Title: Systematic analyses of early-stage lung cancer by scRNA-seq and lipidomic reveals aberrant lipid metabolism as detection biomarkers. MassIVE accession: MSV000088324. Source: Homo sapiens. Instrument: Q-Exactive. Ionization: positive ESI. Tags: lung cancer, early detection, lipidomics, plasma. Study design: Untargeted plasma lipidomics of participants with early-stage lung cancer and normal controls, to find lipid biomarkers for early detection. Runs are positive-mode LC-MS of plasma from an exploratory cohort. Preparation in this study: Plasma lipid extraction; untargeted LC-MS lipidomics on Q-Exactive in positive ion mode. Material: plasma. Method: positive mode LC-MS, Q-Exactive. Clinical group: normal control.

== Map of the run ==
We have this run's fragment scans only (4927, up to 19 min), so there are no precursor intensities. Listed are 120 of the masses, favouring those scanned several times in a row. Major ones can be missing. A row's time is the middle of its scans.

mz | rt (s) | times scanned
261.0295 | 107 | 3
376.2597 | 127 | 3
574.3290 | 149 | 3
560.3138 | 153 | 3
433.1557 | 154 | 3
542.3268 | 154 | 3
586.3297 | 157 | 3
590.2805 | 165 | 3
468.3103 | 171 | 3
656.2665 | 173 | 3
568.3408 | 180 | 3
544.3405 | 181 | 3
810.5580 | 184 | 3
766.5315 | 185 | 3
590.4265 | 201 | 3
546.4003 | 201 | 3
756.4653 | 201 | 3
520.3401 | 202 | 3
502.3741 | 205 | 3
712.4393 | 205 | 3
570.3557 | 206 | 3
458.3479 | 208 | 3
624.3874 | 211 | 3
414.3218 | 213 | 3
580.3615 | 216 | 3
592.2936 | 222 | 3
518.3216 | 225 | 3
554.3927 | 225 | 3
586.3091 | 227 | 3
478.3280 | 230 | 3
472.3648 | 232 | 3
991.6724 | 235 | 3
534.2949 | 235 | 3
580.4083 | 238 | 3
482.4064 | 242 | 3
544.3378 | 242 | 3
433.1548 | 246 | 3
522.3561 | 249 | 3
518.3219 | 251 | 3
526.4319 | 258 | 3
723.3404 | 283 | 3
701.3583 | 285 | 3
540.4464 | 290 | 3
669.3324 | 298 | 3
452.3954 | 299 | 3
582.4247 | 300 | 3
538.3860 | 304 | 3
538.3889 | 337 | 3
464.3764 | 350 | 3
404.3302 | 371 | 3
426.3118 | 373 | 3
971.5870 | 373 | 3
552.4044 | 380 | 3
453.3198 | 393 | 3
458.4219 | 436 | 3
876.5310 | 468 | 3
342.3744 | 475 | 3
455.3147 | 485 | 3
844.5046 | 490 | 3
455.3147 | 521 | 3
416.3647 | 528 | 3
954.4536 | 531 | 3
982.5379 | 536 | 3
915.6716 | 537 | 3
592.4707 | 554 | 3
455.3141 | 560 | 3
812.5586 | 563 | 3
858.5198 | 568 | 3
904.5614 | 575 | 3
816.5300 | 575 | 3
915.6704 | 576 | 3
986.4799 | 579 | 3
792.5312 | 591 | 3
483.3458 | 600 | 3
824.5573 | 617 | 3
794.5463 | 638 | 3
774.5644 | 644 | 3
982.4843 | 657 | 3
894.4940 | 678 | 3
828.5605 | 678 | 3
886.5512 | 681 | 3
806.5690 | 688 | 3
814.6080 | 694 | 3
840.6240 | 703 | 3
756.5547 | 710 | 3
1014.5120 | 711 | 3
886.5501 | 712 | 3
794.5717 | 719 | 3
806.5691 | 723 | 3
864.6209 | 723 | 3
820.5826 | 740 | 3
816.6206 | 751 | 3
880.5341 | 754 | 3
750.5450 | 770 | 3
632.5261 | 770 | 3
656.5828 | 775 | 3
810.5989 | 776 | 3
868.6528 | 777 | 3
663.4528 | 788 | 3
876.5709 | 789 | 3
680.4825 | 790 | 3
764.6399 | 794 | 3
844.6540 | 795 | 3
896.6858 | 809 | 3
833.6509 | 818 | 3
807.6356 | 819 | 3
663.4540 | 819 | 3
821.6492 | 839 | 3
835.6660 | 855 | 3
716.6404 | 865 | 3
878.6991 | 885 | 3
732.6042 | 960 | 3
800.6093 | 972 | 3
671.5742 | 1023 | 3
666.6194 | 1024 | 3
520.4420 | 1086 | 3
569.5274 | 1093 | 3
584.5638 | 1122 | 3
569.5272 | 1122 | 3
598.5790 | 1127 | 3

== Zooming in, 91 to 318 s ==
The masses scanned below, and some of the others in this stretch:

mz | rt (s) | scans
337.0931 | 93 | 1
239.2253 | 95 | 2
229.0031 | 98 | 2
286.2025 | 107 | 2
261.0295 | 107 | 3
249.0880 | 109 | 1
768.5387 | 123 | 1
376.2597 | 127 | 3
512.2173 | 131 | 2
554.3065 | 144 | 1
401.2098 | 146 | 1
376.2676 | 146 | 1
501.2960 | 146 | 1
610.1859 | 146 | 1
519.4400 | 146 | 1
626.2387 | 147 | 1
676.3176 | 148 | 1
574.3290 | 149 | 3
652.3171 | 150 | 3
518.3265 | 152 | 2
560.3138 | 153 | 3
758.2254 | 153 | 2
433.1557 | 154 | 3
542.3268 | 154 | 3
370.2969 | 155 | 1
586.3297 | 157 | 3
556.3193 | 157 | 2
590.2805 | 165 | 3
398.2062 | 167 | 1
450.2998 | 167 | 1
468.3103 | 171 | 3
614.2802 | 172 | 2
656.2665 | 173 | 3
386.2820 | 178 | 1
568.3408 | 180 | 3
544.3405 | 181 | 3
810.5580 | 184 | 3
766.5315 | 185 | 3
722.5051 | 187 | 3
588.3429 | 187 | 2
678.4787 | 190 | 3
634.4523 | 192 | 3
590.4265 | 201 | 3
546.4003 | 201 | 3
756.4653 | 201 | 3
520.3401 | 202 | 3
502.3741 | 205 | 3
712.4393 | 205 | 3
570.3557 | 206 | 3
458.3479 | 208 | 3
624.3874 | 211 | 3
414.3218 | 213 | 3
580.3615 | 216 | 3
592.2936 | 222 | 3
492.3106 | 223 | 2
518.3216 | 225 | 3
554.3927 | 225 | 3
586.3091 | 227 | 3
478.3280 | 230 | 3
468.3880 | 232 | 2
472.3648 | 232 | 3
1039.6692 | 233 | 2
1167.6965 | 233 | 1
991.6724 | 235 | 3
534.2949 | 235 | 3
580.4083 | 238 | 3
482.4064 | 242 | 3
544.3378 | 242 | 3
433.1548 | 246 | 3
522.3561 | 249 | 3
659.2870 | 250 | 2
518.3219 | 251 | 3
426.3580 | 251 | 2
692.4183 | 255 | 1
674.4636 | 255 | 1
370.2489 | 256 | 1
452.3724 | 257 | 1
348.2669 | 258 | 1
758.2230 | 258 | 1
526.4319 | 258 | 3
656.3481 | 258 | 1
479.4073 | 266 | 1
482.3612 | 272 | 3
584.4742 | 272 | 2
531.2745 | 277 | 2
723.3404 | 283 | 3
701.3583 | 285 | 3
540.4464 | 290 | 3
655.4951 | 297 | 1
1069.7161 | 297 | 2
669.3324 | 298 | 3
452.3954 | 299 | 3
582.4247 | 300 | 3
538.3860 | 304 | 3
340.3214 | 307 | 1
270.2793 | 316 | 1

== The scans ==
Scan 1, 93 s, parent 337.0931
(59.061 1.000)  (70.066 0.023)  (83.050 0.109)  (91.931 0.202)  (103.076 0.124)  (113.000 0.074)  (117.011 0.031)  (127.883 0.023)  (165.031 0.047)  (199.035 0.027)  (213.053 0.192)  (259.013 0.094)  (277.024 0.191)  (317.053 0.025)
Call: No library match. Tentative formulas, best first: C17H13N4O4+ 0.22. Low-mass fragments fit 59.061 C2H7N2+.

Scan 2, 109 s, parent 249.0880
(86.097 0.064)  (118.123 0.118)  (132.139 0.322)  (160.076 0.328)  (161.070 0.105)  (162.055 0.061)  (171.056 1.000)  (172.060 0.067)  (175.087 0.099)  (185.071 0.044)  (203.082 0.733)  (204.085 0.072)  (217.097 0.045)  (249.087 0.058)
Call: C12H13N2O4+; most likely C12H12N2O4 as [M+H]+. No structure assigned.
Peak formulas, by exact mass: 160.076 C10H10NO+ loss of C2H3NO3 | 162.055 C9H8NO2+ loss of C3H5NO2 | 171.056 C10H7N2O+ loss of C2H6O3 | 175.087 C10H11N2O+ loss of C2H2O3 | 185.071 C11H9N2O+ loss of CH2O2 + H2O | 203.082 C11H11N2O2+ loss of CH2O2 | 249.087 C12H13N2O4+ precursor

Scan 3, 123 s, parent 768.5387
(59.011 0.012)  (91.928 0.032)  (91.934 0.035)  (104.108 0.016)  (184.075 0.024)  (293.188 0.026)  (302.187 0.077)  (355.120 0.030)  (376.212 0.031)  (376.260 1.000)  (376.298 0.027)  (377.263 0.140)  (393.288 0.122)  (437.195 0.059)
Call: [2M+NH4]+ of C21H33N3O3; best candidate, uncertain: CC(C)(C)C(=O)Nc1cc(NC(=O)C(C)(C)C)cc(NC(=O)C(C)(C)C)c1. This ion alone may not settle the call.
Peak formulas, by exact mass: 302.187 C17H24N3O2+ | 393.288 C21H37N4O3+

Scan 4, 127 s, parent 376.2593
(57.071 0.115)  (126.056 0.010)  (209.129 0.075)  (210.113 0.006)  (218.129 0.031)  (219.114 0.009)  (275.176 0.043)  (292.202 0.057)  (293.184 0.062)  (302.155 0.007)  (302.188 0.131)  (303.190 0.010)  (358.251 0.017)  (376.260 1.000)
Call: Elutes with scan 3, and together they fit one molecule, C21H33N3O3, as [2M+NH4]+ there and [M+H]+ here. [M+H]+ of C21H33N3O3, probably CC(C)(C)C(=O)Nc1cc(NC(=O)C(C)(C)C)cc(NC(=O)C(C)(C)C)c1. Class: Benzene and substituted derivatives.
Structure candidates for C21H33N3O3 [M+H]+, most likely first: 74% CC(C)(C)C(=O)Nc1cc(NC(=O)C(C)(C)C)cc(NC(=O)C(C)(C)C)c1 | 26% none of these
Peak formulas, by exact mass: 57.071 C4H9+ | 126.056 C6H8NO2+ | 209.129 C11H17N2O2+ loss of C10H17NO | 210.113 C11H16NO3+ loss of C10H18N2 | 218.129 C12H16N3O+ loss of C9H18O2 | 219.114 C12H15N2O2+ loss of C9H19NO | 275.176 C16H23N2O2+ loss of C5H11NO | 292.202 C16H26N3O2+ loss of C5H8O | 302.188 C17H24N3O2+ loss of C4H10O | 358.251 C21H32N3O2+ loss of H2O | 376.260 C21H34N3O3+ precursor

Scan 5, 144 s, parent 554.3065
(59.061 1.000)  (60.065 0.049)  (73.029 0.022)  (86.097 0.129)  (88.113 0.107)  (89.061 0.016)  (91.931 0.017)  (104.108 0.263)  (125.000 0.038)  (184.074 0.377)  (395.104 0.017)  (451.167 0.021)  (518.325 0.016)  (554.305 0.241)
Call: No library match. No formula scored well. Low-mass fragments fit 104.108 C5H14NO+, 88.113 C5H14N+, 86.097 C5H12N+, 59.061 C2H7N2+. Commonly read as 104.108 (choline), though other structures fit.

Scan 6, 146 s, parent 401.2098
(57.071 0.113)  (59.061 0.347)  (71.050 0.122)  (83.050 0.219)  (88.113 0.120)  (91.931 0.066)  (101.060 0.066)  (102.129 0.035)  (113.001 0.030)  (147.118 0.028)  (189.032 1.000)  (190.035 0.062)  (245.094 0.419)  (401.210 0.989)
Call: Best ion formula, uncertain: C20H34O6P+.
Peak formulas, by exact mass: 57.071 C4H9+ | 71.050 C4H7O+ | 83.050 C5H7O+ | 101.060 C5H9O2+ | 189.032 C7H10O4P+ | 245.094 C11H18O4P+ loss of C9H16O2 | 401.210 C20H34O6P+ precursor

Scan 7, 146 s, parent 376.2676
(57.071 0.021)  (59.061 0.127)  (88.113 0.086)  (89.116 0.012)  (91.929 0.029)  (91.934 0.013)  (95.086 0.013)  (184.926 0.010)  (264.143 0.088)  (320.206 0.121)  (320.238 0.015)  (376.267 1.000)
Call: Composition C17H39NNaO6+; not identified further. This ion alone may not settle the call.

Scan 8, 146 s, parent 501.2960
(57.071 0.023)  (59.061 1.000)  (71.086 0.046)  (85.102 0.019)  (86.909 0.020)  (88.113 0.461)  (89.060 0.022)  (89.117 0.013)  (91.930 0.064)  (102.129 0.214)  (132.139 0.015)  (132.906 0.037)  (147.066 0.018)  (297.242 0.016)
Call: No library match. Tentative formulas, best first: C28H41N2O6+ 0.16. Low-mass fragments fit 102.129 C6H16N+, 88.113 C5H14N+, 59.061 C2H7N2+.

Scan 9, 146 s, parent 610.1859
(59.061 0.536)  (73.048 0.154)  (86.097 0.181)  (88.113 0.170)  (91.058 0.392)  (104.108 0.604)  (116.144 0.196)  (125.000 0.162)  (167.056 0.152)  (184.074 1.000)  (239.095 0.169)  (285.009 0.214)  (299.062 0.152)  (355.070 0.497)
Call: Likely siloxane background ion. A better scan would help confirm this.

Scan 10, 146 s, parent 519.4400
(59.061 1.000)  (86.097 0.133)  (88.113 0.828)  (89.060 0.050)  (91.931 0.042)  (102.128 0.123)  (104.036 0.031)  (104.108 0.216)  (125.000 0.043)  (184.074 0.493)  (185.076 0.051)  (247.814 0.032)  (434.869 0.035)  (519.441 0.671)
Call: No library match. No formula scored well. Low-mass fragments fit 104.108 C5H14NO+, 102.128 C6H16N+, 89.060 C4H9O2+, 88.113 C5H14N+, 86.097 C5H12N+, 59.061 C2H7N2+. Commonly read as 104.108 (choline), though other structures fit.

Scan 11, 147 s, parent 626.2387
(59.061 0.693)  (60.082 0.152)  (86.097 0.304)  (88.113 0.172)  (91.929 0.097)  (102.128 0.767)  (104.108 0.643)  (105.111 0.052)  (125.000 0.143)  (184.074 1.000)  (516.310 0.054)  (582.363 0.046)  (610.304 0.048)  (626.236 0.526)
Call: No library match. Tentative formulas, best first: C24H40N3O16+ 0.09. Low-mass fragments fit 104.108 C5H14NO+, 102.128 C6H16N+, 88.113 C5H14N+, 86.097 C5H12N+, 60.082 C3H10N+, 59.061 C2H7N2+. Commonly read as 104.108 (choline), though other structures fit.

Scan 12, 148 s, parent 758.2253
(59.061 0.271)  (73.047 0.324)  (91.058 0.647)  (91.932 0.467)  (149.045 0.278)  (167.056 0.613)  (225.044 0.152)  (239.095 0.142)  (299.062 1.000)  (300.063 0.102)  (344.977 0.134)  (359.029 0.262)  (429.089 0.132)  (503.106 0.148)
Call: Likely siloxane background ion.

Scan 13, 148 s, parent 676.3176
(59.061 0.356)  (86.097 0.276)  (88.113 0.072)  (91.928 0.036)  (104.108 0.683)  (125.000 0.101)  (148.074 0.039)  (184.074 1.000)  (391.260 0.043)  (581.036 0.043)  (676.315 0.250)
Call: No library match. No formula scored well. Low-mass fragments fit 104.108 C5H14NO+, 88.113 C5H14N+, 86.097 C5H12N+, 59.061 C2H7N2+. Commonly read as 104.108 (choline), though other structures fit.

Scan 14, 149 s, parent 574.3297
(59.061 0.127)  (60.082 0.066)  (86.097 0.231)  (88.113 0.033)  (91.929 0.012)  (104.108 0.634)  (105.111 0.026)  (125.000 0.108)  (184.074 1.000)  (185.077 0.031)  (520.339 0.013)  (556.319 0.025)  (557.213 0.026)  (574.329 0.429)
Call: Best ion formula, uncertain: C26H54ClNO8P+. A better scan would help confirm this.
Structure candidates for C26H54ClNO8P [M]+, most likely first: 12% CCCCCCCCC(O)C(Cl)CCCCCCCC(=O)OC(CO)CO[P+]([O-])(O)OCC[N+](C)(C)C | 88% none of these
Peak formulas, by exact mass: 60.082 C3H10N+ | 86.097 C5H12N+ | 104.108 C5H14NO+ | 574.329 C26H54ClNO8P+ precursor

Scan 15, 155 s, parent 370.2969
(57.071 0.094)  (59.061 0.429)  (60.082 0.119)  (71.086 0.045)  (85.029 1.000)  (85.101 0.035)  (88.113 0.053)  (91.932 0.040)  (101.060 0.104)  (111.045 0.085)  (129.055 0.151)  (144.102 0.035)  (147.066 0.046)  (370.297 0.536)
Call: Composition C21H40NO4+; not identified further. Class: Fatty Acyls.
Peak formulas, by exact mass: 57.071 C4H9+ | 60.082 C3H10N+ | 71.086 C5H11+ | 85.029 C4H5O2+ | 88.113 C5H14N+ | 101.060 C5H9O2+ | 111.045 C6H7O2+ | 129.055 C6H9O3+ | 147.066 C6H11O4+ | 370.297 C21H40NO4+ precursor

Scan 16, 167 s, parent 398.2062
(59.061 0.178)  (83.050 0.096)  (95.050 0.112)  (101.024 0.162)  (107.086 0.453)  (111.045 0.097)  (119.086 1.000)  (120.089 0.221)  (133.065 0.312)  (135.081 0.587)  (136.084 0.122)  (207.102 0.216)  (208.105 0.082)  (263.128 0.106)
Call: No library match. No formula scored well. Low-mass fragments fit 119.086 C9H11+, 107.086 C8H11+, 101.024 C4H5O3+, 59.061 C2H7N2+.

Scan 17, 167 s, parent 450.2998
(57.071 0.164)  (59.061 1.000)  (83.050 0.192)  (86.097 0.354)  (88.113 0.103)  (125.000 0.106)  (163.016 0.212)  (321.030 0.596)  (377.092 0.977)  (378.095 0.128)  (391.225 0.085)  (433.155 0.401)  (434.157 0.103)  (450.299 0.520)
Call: Best ion formula, uncertain: C22H45NO6P+. Some main peaks are unassigned, so the spectrum may be mixed.

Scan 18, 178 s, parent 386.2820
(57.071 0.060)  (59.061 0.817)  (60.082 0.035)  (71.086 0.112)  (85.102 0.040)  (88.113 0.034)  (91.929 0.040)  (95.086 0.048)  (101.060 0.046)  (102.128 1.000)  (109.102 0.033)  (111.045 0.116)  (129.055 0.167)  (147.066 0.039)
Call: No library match. No formula scored well. Low-mass fragments fit 102.128 C6H16N+, 71.086 C5H11+, 59.061 C2H7N2+, 57.071 C4H9+.

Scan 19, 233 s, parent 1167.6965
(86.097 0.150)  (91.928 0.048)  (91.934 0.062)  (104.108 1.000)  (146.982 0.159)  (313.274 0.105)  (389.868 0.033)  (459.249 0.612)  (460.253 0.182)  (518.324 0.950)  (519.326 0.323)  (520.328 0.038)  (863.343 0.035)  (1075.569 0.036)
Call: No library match. No formula scored well. Low-mass fragments fit 104.108 C5H14NO+, 86.097 C5H12N+. Commonly read as 104.108 (choline), though other structures fit.

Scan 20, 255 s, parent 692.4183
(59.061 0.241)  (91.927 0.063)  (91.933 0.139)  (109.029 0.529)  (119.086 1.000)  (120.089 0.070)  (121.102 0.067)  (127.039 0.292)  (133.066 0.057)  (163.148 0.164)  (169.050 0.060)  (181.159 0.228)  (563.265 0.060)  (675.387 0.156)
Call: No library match. No formula scored well. Low-mass fragments fit 121.102 C9H13+, 119.086 C9H11+, 59.061 C2H7N2+.

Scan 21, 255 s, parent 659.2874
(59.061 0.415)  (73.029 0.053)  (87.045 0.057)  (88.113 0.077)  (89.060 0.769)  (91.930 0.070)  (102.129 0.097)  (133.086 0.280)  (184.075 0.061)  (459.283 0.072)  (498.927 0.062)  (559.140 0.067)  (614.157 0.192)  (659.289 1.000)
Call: [M+Na]+ of C33H50O8P2; best candidate, uncertain: CC(C)(C)c1ccc(OP2(=O)OCC3(CO2)COP(=O)(Oc2ccc(C(C)(C)C)cc2C(C)(C)C)OC3)c(C(C)(C)C)c1. This ion alone may not settle the call.
Peak formulas, by exact mass: 73.029 C3H5O2+ | 87.045 C4H7O2+ | 659.289 C33H50NaO8P2+ precursor

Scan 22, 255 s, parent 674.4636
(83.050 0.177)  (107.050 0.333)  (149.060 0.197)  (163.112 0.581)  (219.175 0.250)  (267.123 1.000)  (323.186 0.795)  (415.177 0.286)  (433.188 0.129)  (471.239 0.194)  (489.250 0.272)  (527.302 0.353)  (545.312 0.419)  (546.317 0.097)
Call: [M+NH4]+ of C39H60O8, probably CC(C)(C)c1cc(CCC(=O)OCC(CO)(CO)COC(=O)CCc2cc(C(C)(C)C)c(O)c(C(C)(C)C)c2)cc(C(C)(C)C)c1O. Class: Benzene and substituted derivatives.
Structure candidates for C39H60O8 [M+NH4]+, most likely first: 76% CC(C)(C)c1cc(CCC(=O)OCC(CO)(CO)COC(=O)CCc2cc(C(C)(C)C)c(O)c(C(C)(C)C)c2)cc(C(C)(C)C)c1O | 24% none of these
Peak formulas, by exact mass: 83.050 C5H7O+ | 107.050 C7H7O+ hydroxybenzyl | 149.060 C9H9O2+ | 163.112 C11H15O+ | 219.175 C15H23O+ | 267.123 C14H19O5+ | 323.186 C18H27O5+ | 433.188 C23H29O8+ | 489.250 C27H37O8+ loss of C12H27N | 545.312 C31H45O8+ loss of C8H19N

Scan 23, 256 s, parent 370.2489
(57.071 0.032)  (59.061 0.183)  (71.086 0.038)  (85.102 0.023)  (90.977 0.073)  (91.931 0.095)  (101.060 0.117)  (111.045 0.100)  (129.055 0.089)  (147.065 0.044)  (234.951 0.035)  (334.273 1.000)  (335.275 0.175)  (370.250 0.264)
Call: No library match. No formula scored well. Precursor loses HCl to 334.273. Low-mass fragments fit 59.061 C2H7N2+.

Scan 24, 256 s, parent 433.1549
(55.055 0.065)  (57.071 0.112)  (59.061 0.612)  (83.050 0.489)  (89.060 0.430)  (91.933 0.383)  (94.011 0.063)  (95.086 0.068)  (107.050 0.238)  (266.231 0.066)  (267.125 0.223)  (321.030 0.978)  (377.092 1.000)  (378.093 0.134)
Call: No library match. Tentative formulas, best first: C20H25N4O5S+ 0.21; C28H21N2O3+ 0.12. Precursor loses C4H8 to 377.092. Low-mass fragments fit 95.086 C7H11+, 89.060 C4H9O2+, 59.061 C2H7N2+, 57.071 C4H9+, 55.055 C4H7+. Commonly read as 89.060 (polyethylene glycol unit), though other structures fit.

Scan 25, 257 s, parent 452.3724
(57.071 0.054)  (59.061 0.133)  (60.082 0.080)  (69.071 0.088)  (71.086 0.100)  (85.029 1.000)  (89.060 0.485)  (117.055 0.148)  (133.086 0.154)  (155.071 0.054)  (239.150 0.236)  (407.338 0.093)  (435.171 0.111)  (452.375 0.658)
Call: Composition C27H50NO4+; not identified further. Class: Fatty Acyls. A better scan would help confirm this.
Peak formulas, by exact mass: 57.071 C4H9+ | 60.082 C3H10N+ | 69.071 C5H9+ | 71.086 C5H11+ | 85.029 C4H5O2+ | 117.055 C5H9O3+ | 155.071 C8H11O3+ | 452.375 C27H50NO4+ precursor

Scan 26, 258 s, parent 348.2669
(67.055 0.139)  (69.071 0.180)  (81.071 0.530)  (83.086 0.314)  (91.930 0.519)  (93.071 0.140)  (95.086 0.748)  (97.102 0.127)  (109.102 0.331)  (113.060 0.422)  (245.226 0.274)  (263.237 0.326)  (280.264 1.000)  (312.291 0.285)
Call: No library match. No formula scored well. Precursor loses HCl to 312.291. Low-mass fragments fit 109.102 C8H13+, 97.102 C7H13+, 95.086 C7H11+, 93.071 C7H9+, 83.086 C6H11+, 81.071 C6H9+, 69.071 C5H9+, 67.055 C5H7+.

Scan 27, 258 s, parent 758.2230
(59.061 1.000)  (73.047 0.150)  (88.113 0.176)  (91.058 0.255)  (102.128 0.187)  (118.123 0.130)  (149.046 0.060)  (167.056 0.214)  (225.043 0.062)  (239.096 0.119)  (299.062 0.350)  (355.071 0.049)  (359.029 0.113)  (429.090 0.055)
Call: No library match. No formula scored well. Low-mass fragments fit 118.123 C6H16NO+, 102.128 C6H16N+, 88.113 C5H14N+, 59.061 C2H7N2+.

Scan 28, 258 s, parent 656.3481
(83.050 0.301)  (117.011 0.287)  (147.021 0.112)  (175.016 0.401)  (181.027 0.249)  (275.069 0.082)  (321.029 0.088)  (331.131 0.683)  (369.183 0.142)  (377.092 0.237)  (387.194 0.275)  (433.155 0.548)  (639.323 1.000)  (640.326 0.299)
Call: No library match. No formula scored well. Precursor loses NH3 to 639.323.

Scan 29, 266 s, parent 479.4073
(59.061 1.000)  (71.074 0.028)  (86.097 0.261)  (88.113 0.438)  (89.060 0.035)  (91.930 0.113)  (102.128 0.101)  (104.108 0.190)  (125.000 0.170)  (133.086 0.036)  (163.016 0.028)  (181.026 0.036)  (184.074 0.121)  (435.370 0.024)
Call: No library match. No formula scored well. Low-mass fragments fit 104.108 C5H14NO+, 102.128 C6H16N+, 88.113 C5H14N+, 86.097 C5H12N+, 59.061 C2H7N2+. Commonly read as 104.108 (choline), though other structures fit.

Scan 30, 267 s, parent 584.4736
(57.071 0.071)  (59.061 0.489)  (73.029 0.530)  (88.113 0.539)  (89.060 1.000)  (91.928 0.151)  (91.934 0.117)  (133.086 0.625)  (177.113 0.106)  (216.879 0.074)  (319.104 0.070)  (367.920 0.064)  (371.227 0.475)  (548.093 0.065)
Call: Best ion formula, uncertain: C30H66NO9+. The call may need more than this one scan.
Peak formulas, by exact mass: 57.071 C4H9+ | 73.029 C3H5O2+ | 89.060 C4H9O2+ | 133.086 C6H13O3+ | 177.113 C8H17O4+

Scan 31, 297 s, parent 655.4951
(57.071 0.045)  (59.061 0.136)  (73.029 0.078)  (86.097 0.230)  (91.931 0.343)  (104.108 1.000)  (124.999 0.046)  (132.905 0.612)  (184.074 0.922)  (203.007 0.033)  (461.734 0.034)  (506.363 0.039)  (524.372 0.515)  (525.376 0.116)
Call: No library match. No formula scored well. Low-mass fragments fit 104.108 C5H14NO+, 86.097 C5H12N+, 73.029 C3H5O2+, 59.061 C2H7N2+. Commonly read as 104.108 (choline), though other structures fit.

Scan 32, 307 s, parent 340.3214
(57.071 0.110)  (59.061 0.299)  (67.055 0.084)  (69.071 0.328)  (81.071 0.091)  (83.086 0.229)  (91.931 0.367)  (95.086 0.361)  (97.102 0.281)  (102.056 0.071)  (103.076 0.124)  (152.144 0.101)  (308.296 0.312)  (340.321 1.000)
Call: Composition C21H42NO2+; not identified further.
Peak formulas, by exact mass: 57.071 C4H9+ | 67.055 C5H7+ | 69.071 C5H9+ | 81.071 C6H9+ | 83.086 C6H11+ | 95.086 C7H11+ | 97.102 C7H13+ | 102.056 C4H8NO2+ | 103.076 C5H11O2+ | 152.144 C10H18N+ loss of C11H24O2 | 308.296 C20H38NO+ loss of CH4O | 340.321 C21H42NO2+ precursor

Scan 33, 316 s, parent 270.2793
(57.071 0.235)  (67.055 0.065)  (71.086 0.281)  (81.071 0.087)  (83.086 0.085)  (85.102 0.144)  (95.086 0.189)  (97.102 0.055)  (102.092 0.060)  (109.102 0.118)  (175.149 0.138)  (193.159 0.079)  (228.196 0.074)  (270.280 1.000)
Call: Best ion formula, uncertain: C17H36NO+.
Peak formulas, by exact mass: 57.071 C4H9+ | 67.055 C5H7+ | 71.086 C5H11+ loss of C12H25NO | 81.071 C6H9+ | 83.086 C6H11+ loss of C11H25NO | 85.102 C6H13+ loss of C11H23NO | 95.086 C7H11+ | 97.102 C7H13+ loss of C10H23NO | 102.092 C5H12NO+ loss of C12H24 | 109.102 C8H13+ | 270.280 C17H36NO+ precursor

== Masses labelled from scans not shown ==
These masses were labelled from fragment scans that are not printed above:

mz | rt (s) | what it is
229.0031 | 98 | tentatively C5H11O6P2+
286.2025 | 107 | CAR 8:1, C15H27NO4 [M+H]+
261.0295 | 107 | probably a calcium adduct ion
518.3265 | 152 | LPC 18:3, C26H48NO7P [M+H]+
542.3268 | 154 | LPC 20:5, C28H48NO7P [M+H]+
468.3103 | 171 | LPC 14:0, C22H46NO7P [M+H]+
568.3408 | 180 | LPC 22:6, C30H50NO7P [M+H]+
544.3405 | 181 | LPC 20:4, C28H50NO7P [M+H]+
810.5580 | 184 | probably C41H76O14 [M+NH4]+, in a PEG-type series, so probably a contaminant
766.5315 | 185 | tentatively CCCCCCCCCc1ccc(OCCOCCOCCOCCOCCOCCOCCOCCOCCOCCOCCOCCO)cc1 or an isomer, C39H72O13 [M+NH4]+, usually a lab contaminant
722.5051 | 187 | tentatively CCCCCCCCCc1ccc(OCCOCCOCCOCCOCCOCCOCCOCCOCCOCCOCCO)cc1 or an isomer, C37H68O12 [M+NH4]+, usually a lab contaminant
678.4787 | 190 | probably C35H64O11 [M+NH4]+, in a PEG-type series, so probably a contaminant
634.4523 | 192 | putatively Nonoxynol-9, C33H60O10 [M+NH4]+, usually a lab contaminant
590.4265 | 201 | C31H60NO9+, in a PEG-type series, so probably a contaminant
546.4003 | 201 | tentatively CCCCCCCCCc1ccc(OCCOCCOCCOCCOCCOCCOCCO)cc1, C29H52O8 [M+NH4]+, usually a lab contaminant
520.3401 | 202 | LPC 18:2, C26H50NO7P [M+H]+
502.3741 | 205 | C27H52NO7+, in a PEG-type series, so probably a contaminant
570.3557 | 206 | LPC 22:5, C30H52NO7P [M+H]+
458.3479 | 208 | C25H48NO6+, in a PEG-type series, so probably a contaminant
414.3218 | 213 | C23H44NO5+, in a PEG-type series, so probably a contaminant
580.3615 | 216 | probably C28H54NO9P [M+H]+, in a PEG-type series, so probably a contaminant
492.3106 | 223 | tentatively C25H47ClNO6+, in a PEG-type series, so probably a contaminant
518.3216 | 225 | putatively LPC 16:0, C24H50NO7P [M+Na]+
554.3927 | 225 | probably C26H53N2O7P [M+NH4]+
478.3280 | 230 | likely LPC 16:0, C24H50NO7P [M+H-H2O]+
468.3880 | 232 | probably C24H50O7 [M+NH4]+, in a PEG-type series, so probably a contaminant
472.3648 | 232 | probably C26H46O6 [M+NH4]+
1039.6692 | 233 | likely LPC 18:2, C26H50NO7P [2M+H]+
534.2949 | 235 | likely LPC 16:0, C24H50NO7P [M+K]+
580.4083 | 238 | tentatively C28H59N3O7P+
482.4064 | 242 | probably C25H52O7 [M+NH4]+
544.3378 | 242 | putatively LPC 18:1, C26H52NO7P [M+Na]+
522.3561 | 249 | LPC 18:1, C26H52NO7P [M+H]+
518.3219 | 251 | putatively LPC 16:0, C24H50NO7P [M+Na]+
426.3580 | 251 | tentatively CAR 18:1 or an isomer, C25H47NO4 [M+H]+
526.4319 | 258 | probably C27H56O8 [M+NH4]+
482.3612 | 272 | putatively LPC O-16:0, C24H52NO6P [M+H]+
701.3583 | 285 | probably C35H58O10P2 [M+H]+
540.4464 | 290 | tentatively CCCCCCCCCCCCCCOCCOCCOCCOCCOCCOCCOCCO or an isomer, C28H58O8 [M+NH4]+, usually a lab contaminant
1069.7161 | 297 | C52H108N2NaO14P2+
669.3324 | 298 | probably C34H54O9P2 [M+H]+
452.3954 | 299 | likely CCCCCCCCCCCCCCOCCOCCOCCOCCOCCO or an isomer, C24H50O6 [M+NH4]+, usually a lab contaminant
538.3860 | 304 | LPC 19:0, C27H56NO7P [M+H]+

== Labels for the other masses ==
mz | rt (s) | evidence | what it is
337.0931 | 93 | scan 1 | unlabelled
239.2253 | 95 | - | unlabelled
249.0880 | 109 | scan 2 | probably C12H12N2O4 [M+H]+
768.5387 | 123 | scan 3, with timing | probably [2M+NH4]+ of the molecule that gives 376.2597 (C21H33N3O3), usually a lab contaminant
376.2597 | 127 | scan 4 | likely CC(C)(C)C(=O)Nc1cc(NC(=O)C(C)(C)C)cc(NC(=O)C(C)(C)C)c1, C21H33N3O3 [M+H]+, usually a lab contaminant
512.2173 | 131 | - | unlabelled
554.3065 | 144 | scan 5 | unlabelled
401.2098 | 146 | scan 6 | tentatively C20H34O6P+
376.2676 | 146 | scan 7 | probably C17H39NNaO6+
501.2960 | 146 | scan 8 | unlabelled
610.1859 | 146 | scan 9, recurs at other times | probably a siloxane background ion (perhaps background, or a peak's tail)
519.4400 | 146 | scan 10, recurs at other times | unlabelled (perhaps background, or a peak's tail)
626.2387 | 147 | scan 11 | unlabelled
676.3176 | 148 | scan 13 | unlabelled
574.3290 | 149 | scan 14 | tentatively C26H54ClNO8P+
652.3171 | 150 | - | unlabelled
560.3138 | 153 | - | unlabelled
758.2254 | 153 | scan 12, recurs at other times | probably a siloxane background ion (perhaps background, or a peak's tail)
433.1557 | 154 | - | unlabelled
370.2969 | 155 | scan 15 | C21H40NO4+
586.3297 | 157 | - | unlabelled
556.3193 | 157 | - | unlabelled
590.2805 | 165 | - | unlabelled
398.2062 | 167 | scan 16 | unlabelled
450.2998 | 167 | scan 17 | tentatively C22H45NO6P+ (the spectrum may be mixed)
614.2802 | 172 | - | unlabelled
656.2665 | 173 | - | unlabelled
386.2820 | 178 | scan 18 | unlabelled
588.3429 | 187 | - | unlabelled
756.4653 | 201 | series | probably a PEG-type polymer or detergent, one of a series 44.026 Da apart in neutral mass
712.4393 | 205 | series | probably a PEG-type polymer or detergent, one of a series 44.026 Da apart in neutral mass
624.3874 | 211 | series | probably a PEG-type polymer or detergent, one of a series 44.026 Da apart in neutral mass
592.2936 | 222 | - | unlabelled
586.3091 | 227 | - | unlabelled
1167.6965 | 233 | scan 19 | unlabelled
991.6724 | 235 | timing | probably [2M+H]+ of the molecule that gives 534.2949 (likely LPC 16:0)
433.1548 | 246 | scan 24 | unlabelled
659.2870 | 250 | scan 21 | tentatively CC(C)(C)c1ccc(OP2(=O)OCC3(CO2)COP(=O)(Oc2ccc(C(C)(C)C)cc2C(C)(C)C)OC3)c(C(C)(C)C)c1, C33H50O8P2 [M+Na]+, usually a lab contaminant
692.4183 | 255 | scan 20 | unlabelled
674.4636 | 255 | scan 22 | likely CC(C)(C)c1cc(CCC(=O)OCC(CO)(CO)COC(=O)CCc2cc(C(C)(C)C)c(O)c(C(C)(C)C)c2)cc(C(C)(C)C)c1O, C39H60O8 [M+NH4]+, usually a lab contaminant
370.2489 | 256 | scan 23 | unlabelled
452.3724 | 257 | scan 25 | probably C27H50NO4+
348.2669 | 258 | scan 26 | unlabelled
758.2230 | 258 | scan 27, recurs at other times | unlabelled (perhaps background, or a peak's tail)
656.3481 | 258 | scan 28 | unlabelled
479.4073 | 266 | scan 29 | unlabelled
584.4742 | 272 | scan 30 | tentatively C30H66NO9+, in a PEG-type series, so probably a contaminant
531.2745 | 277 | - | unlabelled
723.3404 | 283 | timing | probably [M+Na]+ of the molecule that gives 701.3583 (C35H58O10P2)
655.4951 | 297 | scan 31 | unlabelled
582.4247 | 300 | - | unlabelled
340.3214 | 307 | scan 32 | C21H42NO2+
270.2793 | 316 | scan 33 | tentatively C17H36NO+

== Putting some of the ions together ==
- At 127 s, 2 masses probably come from one molecule, likely CC(C)(C)C(=O)Nc1cc(NC(=O)C(C)(C)C)cc(NC(=O)C(C)(C)C)c1 (C21H33N3O3), usually a lab contaminant: 376.2597 [M+H]+ and 768.5387 [2M+NH4]+.
- At 235 s, 2 masses probably come from one molecule, likely LPC 16:0 (C24H50NO7P): 534.2949 [M+K]+ and 991.6724 [2M+H]+.
- At 285 s, 2 masses probably come from one molecule, C35H58O10P2: 701.3583 [M+H]+ and 723.3404 [M+Na]+.